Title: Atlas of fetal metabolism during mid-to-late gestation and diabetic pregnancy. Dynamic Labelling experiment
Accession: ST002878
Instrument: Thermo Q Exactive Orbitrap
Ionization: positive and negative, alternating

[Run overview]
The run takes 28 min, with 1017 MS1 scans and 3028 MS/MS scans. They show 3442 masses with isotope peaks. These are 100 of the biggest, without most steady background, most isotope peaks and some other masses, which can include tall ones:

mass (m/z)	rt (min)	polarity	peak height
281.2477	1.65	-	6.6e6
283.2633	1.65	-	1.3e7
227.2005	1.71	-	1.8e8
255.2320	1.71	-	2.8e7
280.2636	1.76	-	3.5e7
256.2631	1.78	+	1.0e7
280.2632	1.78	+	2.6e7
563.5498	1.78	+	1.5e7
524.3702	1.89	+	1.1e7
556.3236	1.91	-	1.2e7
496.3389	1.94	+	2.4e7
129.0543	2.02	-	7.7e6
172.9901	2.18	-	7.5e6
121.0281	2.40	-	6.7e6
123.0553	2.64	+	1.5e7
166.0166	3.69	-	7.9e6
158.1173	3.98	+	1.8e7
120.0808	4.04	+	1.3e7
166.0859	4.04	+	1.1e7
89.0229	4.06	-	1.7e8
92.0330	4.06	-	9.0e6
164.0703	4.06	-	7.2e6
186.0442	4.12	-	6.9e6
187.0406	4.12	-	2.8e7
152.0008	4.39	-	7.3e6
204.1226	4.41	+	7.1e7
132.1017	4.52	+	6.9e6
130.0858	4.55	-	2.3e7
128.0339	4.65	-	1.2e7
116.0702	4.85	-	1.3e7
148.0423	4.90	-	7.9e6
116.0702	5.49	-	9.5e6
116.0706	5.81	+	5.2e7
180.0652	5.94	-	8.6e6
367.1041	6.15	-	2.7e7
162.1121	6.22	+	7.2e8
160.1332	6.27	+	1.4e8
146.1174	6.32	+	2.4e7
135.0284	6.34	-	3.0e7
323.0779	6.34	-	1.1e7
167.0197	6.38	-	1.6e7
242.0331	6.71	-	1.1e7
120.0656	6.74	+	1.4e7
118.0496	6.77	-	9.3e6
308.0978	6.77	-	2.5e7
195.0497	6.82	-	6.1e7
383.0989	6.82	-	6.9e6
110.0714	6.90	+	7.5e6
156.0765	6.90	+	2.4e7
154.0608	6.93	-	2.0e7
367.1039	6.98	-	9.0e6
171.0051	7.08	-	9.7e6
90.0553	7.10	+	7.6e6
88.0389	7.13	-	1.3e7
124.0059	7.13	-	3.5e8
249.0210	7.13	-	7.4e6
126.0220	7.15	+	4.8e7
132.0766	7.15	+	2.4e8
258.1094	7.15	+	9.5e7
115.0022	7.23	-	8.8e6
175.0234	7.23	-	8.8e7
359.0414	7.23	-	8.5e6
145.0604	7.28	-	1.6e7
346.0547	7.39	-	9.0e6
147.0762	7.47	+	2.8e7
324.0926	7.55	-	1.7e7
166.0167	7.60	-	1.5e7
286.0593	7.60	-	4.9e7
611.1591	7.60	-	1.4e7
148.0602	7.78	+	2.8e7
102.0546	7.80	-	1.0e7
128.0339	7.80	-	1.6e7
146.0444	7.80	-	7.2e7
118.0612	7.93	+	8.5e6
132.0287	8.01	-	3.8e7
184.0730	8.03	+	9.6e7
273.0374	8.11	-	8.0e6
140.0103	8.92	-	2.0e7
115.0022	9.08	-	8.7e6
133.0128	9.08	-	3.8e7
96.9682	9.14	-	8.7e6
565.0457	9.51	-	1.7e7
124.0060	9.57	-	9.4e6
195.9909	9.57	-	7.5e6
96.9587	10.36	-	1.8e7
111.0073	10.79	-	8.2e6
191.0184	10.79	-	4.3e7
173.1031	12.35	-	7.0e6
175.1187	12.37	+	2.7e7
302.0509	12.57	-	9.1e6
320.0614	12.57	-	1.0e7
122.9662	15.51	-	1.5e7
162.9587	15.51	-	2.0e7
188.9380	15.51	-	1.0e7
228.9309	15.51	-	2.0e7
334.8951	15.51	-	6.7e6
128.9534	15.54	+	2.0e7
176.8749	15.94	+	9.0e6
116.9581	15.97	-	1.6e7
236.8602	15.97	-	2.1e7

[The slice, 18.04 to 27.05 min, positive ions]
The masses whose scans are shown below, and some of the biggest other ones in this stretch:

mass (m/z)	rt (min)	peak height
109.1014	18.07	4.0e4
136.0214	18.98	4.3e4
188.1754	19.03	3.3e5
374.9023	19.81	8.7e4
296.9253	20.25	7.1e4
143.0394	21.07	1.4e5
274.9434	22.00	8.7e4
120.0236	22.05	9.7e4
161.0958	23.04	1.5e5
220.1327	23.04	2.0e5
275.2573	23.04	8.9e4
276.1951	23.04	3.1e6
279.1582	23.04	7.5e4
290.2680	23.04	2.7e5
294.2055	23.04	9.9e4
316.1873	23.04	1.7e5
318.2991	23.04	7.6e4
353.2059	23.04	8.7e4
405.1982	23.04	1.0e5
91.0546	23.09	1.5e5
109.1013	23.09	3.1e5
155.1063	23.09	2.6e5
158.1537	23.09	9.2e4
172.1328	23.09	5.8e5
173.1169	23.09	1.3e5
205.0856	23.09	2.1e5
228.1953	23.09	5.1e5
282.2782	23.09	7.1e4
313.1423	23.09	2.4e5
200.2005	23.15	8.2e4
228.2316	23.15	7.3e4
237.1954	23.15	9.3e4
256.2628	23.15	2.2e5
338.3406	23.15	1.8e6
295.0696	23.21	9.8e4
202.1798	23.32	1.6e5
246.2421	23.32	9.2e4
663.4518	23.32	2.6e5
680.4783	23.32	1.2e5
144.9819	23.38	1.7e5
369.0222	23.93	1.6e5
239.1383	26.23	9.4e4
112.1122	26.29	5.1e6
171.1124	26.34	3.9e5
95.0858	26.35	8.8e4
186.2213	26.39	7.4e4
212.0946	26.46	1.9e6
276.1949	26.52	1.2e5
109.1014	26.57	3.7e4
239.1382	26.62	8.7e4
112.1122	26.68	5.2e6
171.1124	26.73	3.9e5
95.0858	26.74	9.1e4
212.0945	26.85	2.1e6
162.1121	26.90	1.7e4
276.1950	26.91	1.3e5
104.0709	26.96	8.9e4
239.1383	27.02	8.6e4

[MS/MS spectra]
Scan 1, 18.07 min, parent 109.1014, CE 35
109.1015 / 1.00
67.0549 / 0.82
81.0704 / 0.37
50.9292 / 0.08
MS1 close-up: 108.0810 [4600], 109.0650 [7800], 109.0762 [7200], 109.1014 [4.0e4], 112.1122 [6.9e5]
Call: Composition C8H13+; not identified further. This scan alone may not settle the call.
Annotated peaks:
  67.0549 C5H7+ (loss of C3H6)
  81.0704 C6H9+ (loss of C2H4)
  109.1015 precursor

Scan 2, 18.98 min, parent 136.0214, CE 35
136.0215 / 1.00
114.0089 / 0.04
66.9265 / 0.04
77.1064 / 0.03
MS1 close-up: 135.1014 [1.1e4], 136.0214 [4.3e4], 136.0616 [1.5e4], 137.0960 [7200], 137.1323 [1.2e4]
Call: Ion formula probably C7H6NS+.

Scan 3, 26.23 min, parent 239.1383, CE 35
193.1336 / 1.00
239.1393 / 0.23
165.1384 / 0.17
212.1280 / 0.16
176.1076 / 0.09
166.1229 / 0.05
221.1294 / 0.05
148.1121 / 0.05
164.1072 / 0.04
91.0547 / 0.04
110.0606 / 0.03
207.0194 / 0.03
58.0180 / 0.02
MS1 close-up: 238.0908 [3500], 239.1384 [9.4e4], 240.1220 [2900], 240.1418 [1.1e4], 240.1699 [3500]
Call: Composition C12H19N2O3+; not identified further. Class: Carboxylic acids and derivatives.
Structure candidates for C12H18N2O3 [M+H]+, most likely first:
  O=C(O)C1C2CNCC(C2)C2CCCC(=O)N21 (0.04)
  2-amino-6-(2-formyl-5-methylpyrrol-1-yl)hexanoic acid, Cc1ccc(C=O)n1CCCCC(N)C(=O)O (in silico) (0.04)
  O=C(O)C1CC2(CN1)CC1(CCCC1)NC2=O (0.03)
  none of these (0.89)
Annotated peaks:
  148.1121 C10H14N+ (loss of C2H5NO3)
  164.1072 C10H14NO+ (loss of C2H5NO2)
  165.1384 C10H17N2+ (loss of C2H2O3)
  166.1229 C10H16NO+ (loss of C2H3NO2)
  176.1076 C11H14NO+ (loss of CH5NO2)
  193.1336 C11H17N2O+ (loss of CH2O2)
  212.1280 C11H18NO3+ (loss of HCN)
  221.1294 C12H17N2O2+ (loss of H2O)
  239.1393 precursor

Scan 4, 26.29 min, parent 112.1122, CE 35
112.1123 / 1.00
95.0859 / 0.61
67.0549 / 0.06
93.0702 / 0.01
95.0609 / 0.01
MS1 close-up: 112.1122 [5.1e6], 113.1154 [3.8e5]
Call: Composition C7H14N+; not identified further.
Annotated peaks:
  67.0549 C5H7+ (loss of C2H7N)
  95.0859 C7H11+ (loss of NH3)
  112.1123 precursor

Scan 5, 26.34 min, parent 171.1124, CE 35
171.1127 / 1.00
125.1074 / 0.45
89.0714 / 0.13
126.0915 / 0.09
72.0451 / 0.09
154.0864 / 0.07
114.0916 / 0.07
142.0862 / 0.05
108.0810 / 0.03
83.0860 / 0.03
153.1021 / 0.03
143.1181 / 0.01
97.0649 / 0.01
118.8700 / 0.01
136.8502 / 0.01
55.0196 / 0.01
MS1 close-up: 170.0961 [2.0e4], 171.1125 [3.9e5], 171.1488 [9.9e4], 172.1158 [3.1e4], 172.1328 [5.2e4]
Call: Composition C8H15N2O2+; not identified further.
Annotated peaks:
  72.0451 C3H6NO+ (loss of C5H9NO)
  83.0860 C6H11+ (loss of C2H4N2O2)
  89.0714 C3H9N2O+ (loss of C5H6O)
  108.0810 C7H10N+ (loss of CH5NO2)
  114.0916 C6H12NO+ (loss of C2H3NO)
  125.1074 C7H13N2+ (loss of CH2O2)
  126.0915 C7H12NO+ (loss of CH3NO)
  142.0862 C7H12NO2+ (loss of CH3N)
  153.1021 C8H13N2O+ (loss of H2O)
  154.0864 C8H12NO2+ (loss of NH3)
  171.1127 precursor

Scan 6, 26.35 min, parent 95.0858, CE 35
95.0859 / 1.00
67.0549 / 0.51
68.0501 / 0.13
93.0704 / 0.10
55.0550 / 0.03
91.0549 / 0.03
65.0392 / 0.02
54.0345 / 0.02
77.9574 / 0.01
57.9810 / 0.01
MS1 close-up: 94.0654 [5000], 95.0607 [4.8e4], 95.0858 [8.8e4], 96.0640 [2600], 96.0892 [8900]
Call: Composition C7H11+; not identified further.
Annotated peaks:
  55.0550 C4H7+ (loss of C3H4)
  65.0392 C5H5+ (loss of C2H6)
  67.0549 C5H7+ (loss of C2H4)
  95.0859 precursor

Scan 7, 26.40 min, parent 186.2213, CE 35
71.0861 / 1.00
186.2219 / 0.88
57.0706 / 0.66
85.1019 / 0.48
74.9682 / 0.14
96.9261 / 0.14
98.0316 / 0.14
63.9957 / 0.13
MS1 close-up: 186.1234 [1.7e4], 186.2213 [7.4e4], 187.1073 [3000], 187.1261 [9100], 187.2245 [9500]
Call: Composition C12H28N+; not identified further. Class: Organonitrogen compounds.
Annotated peaks:
  57.0706 C4H9+
  71.0861 C5H11+
  85.1019 C6H13+
  186.2219 precursor

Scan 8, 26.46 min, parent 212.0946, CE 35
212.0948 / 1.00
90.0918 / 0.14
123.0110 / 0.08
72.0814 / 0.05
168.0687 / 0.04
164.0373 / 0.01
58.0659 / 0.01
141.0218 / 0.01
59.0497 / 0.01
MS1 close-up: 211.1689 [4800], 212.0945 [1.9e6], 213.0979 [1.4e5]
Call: Composition C7H18NO4S+; not identified further. Class: Organic sulfonic acids and derivatives.
Annotated peaks:
  58.0659 C3H8N+
  72.0814 C4H10N+
  90.0918 C4H12NO+
  123.0110 C3H7O3S+ (loss of C4H11NO)
  164.0373 C5H10NO3S+
  168.0687 C5H14NO3S+ (loss of C2H4O)
  212.0948 precursor

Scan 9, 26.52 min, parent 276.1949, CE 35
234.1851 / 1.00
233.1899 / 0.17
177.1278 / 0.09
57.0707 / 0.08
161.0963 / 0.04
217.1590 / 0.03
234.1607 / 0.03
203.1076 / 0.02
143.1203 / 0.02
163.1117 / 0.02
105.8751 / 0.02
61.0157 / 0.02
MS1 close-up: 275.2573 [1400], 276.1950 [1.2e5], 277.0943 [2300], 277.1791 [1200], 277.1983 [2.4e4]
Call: Composition C17H26NO2+; not identified further.
Annotated peaks:
  57.0707 C4H9+
  161.0963 C11H13O+
  177.1278 C12H17O+ (loss of C5H9NO)
  233.1899 C16H25O+ (loss of HNCO)
  234.1851 C15H24NO+ (loss of C2H2O)

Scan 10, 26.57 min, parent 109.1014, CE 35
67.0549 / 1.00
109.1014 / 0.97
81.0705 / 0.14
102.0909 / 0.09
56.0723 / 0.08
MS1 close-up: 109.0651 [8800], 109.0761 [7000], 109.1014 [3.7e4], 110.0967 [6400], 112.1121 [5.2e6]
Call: Composition C8H13+; not identified further.
Annotated peaks:
  67.0549 C5H7+ (loss of C3H6)
  81.0705 C6H9+ (loss of C2H4)
  109.1014 precursor

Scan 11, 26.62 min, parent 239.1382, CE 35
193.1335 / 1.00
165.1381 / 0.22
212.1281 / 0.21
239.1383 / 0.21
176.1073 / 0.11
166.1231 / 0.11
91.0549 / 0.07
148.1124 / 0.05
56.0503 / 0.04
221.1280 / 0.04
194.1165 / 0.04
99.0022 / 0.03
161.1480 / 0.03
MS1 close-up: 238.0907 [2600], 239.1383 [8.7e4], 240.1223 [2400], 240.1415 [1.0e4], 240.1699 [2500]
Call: Composition C12H19N2O3+; not identified further. Class: Carboxylic acids and derivatives.
Structure candidates for C12H18N2O3 [M+H]+, most likely first:
  O=C(O)C1C2CNCC(C2)C2CCCC(=O)N21 (0.04)
  2-amino-6-(2-formyl-5-methylpyrrol-1-yl)hexanoic acid, Cc1ccc(C=O)n1CCCCC(N)C(=O)O (in silico) (0.04)
  O=C(O)C1CC2(CN1)CC1(CCCC1)NC2=O (0.03)
  none of these (0.89)
Annotated peaks:
  56.0503 C3H6N+
  91.0549 C7H7+
  148.1124 C10H14N+ (loss of C2H5NO3)
  165.1381 C10H17N2+ (loss of C2H2O3)
  166.1231 C10H16NO+ (loss of C2H3NO2)
  176.1073 C11H14NO+ (loss of CH5NO2)
  193.1335 C11H17N2O+ (loss of CH2O2)
  212.1281 C11H18NO3+ (loss of HCN)
  239.1383 precursor

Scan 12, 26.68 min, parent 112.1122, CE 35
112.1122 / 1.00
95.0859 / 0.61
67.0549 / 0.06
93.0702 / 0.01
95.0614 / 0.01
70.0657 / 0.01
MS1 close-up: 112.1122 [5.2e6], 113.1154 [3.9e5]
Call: Composition C7H14N+; not identified further.
Annotated peaks:
  67.0549 C5H7+ (loss of C2H7N)
  95.0859 C7H11+ (loss of NH3)
  112.1122 precursor

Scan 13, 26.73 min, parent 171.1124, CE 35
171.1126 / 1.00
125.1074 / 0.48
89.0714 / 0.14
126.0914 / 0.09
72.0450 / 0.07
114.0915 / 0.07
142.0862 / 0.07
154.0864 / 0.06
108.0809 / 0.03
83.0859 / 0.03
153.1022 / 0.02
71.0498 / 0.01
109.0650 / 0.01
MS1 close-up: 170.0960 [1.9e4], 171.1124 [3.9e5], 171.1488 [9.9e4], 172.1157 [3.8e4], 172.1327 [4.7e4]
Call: Composition C8H15N2O2+; not identified further.
Annotated peaks:
  72.0450 C3H6NO+ (loss of C5H9NO)
  83.0859 C6H11+ (loss of C2H4N2O2)
  89.0714 C3H9N2O+ (loss of C5H6O)
  108.0809 C7H10N+ (loss of CH5NO2)
  114.0915 C6H12NO+ (loss of C2H3NO)
  125.1074 C7H13N2+ (loss of CH2O2)
  126.0914 C7H12NO+ (loss of CH3NO)
  142.0862 C7H12NO2+ (loss of CH3N)
  153.1022 C8H13N2O+ (loss of H2O)
  154.0864 C8H12NO2+ (loss of NH3)
  171.1126 precursor

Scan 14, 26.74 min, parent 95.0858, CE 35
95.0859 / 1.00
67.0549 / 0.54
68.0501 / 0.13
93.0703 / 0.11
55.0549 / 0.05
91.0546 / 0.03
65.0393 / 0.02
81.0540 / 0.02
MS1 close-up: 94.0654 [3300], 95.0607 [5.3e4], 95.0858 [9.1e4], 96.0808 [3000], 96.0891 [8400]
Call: Composition C7H11+; not identified further.
Annotated peaks:
  55.0549 C4H7+ (loss of C3H4)
  67.0549 C5H7+ (loss of C2H4)
  95.0859 precursor

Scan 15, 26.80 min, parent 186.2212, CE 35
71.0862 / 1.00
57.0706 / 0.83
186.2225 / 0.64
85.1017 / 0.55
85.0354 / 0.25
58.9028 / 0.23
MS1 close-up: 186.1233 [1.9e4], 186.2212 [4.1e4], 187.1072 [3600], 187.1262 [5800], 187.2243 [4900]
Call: Composition C12H28N+; not identified further. Class: Organonitrogen compounds.
Annotated peaks:
  57.0706 C4H9+
  71.0862 C5H11+
  85.1017 C6H13+
  186.2225 precursor

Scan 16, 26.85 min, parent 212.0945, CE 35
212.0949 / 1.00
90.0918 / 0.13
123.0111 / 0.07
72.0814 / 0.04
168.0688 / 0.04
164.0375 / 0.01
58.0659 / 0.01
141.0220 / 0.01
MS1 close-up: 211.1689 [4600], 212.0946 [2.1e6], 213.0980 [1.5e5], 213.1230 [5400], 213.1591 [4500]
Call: Composition C7H18NO4S+; not identified further. Class: Organic sulfonic acids and derivatives.
Annotated peaks:
  58.0659 C3H8N+
  72.0814 C4H10N+
  90.0918 C4H12NO+
  123.0111 C3H7O3S+ (loss of C4H11NO)
  141.0220 C3H9O4S+ (loss of C4H9N)
  164.0375 C5H10NO3S+
  168.0688 C5H14NO3S+ (loss of C2H4O)
  212.0949 precursor

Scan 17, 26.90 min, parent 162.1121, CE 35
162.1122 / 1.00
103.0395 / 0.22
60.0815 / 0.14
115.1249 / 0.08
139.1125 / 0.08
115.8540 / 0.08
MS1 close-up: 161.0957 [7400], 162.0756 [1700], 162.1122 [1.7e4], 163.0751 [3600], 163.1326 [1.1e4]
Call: Composition C7H16NO3+; not identified further.
Annotated peaks:
  60.0815 C3H10N+
  103.0395 C4H7O3+ (loss of C3H9N)
  162.1122 precursor

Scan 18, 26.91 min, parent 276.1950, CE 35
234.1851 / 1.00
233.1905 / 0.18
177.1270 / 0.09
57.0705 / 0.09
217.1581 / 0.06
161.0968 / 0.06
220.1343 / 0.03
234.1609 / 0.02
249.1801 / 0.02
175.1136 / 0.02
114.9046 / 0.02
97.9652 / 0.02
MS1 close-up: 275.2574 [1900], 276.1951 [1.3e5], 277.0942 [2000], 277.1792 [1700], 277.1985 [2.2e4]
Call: Composition C17H26NO2+; not identified further.
Annotated peaks:
  57.0705 C4H9+
  161.0968 C11H13O+
  177.1270 C12H17O+ (loss of C5H9NO)
  217.1581 C15H21O+ (loss of C2H5NO)
  233.1905 C16H25O+ (loss of HNCO)
  234.1851 C15H24NO+ (loss of C2H2O)

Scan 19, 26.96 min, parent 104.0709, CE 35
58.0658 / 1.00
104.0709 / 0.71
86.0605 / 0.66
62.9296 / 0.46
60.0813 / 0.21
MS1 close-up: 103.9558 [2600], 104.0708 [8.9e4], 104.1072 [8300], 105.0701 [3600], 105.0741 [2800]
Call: C4H10NO2+; most likely C4H9NO2 as [M+H]+. No structure assigned. Class: Carboxylic acids and derivatives.
Structure candidates for C4H9NO2 [M+H]+, most likely first:
  3-aminoisobutanoic acid, CC(CN)C(=O)O (0.23)
  none of these (0.77)
Annotated peaks:
  58.0658 C3H8N+ (loss of CH2O2)
  60.0813 C3H10N+ (loss of CO2)
  86.0605 C4H8NO+ (loss of H2O)
  104.0709 precursor

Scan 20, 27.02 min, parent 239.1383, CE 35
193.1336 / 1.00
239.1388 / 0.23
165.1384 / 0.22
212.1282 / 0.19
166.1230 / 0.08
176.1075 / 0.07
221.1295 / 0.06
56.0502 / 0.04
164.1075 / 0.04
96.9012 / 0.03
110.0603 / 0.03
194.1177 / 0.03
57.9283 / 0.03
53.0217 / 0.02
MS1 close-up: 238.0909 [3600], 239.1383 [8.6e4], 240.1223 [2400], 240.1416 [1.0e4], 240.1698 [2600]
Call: Composition C12H19N2O3+; not identified further. Class: Carboxylic acids and derivatives.
Structure candidates for C12H18N2O3 [M+H]+, most likely first:
  O=C(O)C1C2CNCC(C2)C2CCCC(=O)N21 (0.04)
  2-amino-6-(2-formyl-5-methylpyrrol-1-yl)hexanoic acid, Cc1ccc(C=O)n1CCCCC(N)C(=O)O (in silico) (0.04)
  O=C(O)C1CC2(CN1)CC1(CCCC1)NC2=O (0.03)
  none of these (0.89)
Annotated peaks:
  56.0502 C3H6N+
  164.1075 C10H14NO+ (loss of C2H5NO2)
  165.1384 C10H17N2+ (loss of C2H2O3)
  166.1230 C10H16NO+ (loss of C2H3NO2)
  176.1075 C11H14NO+ (loss of CH5NO2)
  193.1336 C11H17N2O+ (loss of CH2O2)
  212.1282 C11H18NO3+ (loss of HCN)
  221.1295 C12H17N2O2+ (loss of H2O)
  239.1388 precursor

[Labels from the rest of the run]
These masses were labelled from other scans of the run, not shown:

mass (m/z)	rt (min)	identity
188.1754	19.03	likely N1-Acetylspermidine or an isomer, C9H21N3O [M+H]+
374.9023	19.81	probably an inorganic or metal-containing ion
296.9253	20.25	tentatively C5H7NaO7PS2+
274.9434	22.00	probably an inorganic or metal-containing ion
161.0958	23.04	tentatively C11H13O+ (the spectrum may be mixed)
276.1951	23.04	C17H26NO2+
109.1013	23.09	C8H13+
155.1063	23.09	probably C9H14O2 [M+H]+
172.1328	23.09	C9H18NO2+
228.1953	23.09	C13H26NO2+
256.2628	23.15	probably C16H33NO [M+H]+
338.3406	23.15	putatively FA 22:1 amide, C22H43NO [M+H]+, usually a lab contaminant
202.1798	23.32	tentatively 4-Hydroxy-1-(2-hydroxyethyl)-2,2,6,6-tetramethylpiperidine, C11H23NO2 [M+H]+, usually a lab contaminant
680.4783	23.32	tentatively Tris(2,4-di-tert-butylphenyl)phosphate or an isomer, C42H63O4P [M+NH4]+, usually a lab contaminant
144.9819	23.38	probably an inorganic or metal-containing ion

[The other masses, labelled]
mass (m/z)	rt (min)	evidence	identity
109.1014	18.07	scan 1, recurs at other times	probably C8H13+ (perhaps background, or a peak's tail)
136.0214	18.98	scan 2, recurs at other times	tentatively C7H6NS+ (perhaps background, or a peak's tail)
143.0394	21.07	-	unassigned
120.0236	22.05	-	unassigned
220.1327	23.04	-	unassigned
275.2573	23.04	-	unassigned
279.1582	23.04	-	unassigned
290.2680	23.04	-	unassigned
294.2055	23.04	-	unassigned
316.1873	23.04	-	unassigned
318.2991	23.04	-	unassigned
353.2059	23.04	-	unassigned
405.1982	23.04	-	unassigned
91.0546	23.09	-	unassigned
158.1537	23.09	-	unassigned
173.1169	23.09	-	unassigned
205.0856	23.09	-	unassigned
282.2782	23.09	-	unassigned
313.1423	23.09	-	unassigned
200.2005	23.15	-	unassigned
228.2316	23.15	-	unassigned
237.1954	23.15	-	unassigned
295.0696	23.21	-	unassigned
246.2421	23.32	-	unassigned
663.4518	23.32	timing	probably [M+H]+ of the molecule that gives 680.4783 (tentatively Tris(2,4-di-tert-butylphenyl)phosphate or an isomer), usually a lab contaminant
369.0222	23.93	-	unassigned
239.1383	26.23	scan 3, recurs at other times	C12H19N2O3+ (perhaps background, or a peak's tail)
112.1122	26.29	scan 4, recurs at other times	C7H14N+ (perhaps background, or a peak's tail)
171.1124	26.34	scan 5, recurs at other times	C8H15N2O2+ (perhaps background, or a peak's tail)
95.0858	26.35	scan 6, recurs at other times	C7H11+ (perhaps background, or a peak's tail)
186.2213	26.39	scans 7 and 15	C12H28N+
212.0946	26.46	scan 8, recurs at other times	C7H18NO4S+ (perhaps background, or a peak's tail)
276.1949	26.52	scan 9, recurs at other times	C17H26NO2+ (perhaps background, or a peak's tail)
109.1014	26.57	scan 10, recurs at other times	C8H13+ (perhaps background, or a peak's tail)
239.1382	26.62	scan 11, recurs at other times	C12H19N2O3+ (perhaps background, or a peak's tail)
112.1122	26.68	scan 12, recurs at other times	C7H14N+ (perhaps background, or a peak's tail)
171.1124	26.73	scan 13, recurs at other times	C8H15N2O2+ (perhaps background, or a peak's tail)
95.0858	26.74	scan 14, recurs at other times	C7H11+ (perhaps background, or a peak's tail)
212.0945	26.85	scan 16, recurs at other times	C7H18NO4S+ (perhaps background, or a peak's tail)
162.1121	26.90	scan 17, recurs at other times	C7H16NO3+ (perhaps background, or a peak's tail)
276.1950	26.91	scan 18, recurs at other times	C17H26NO2+ (perhaps background, or a peak's tail)
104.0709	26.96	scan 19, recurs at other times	probably C4H9NO2 [M+H]+ (perhaps background, or a peak's tail)
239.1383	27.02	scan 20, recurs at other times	C12H19N2O3+ (perhaps background, or a peak's tail)

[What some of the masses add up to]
- At 23.32 min, 2 masses probably come from one molecule, tentatively Tris(2,4-di-tert-butylphenyl)phosphate or an isomer (C42H63O4P), usually a lab contaminant: 680.4783 [M+NH4]+ and 663.4518 [M+H]+.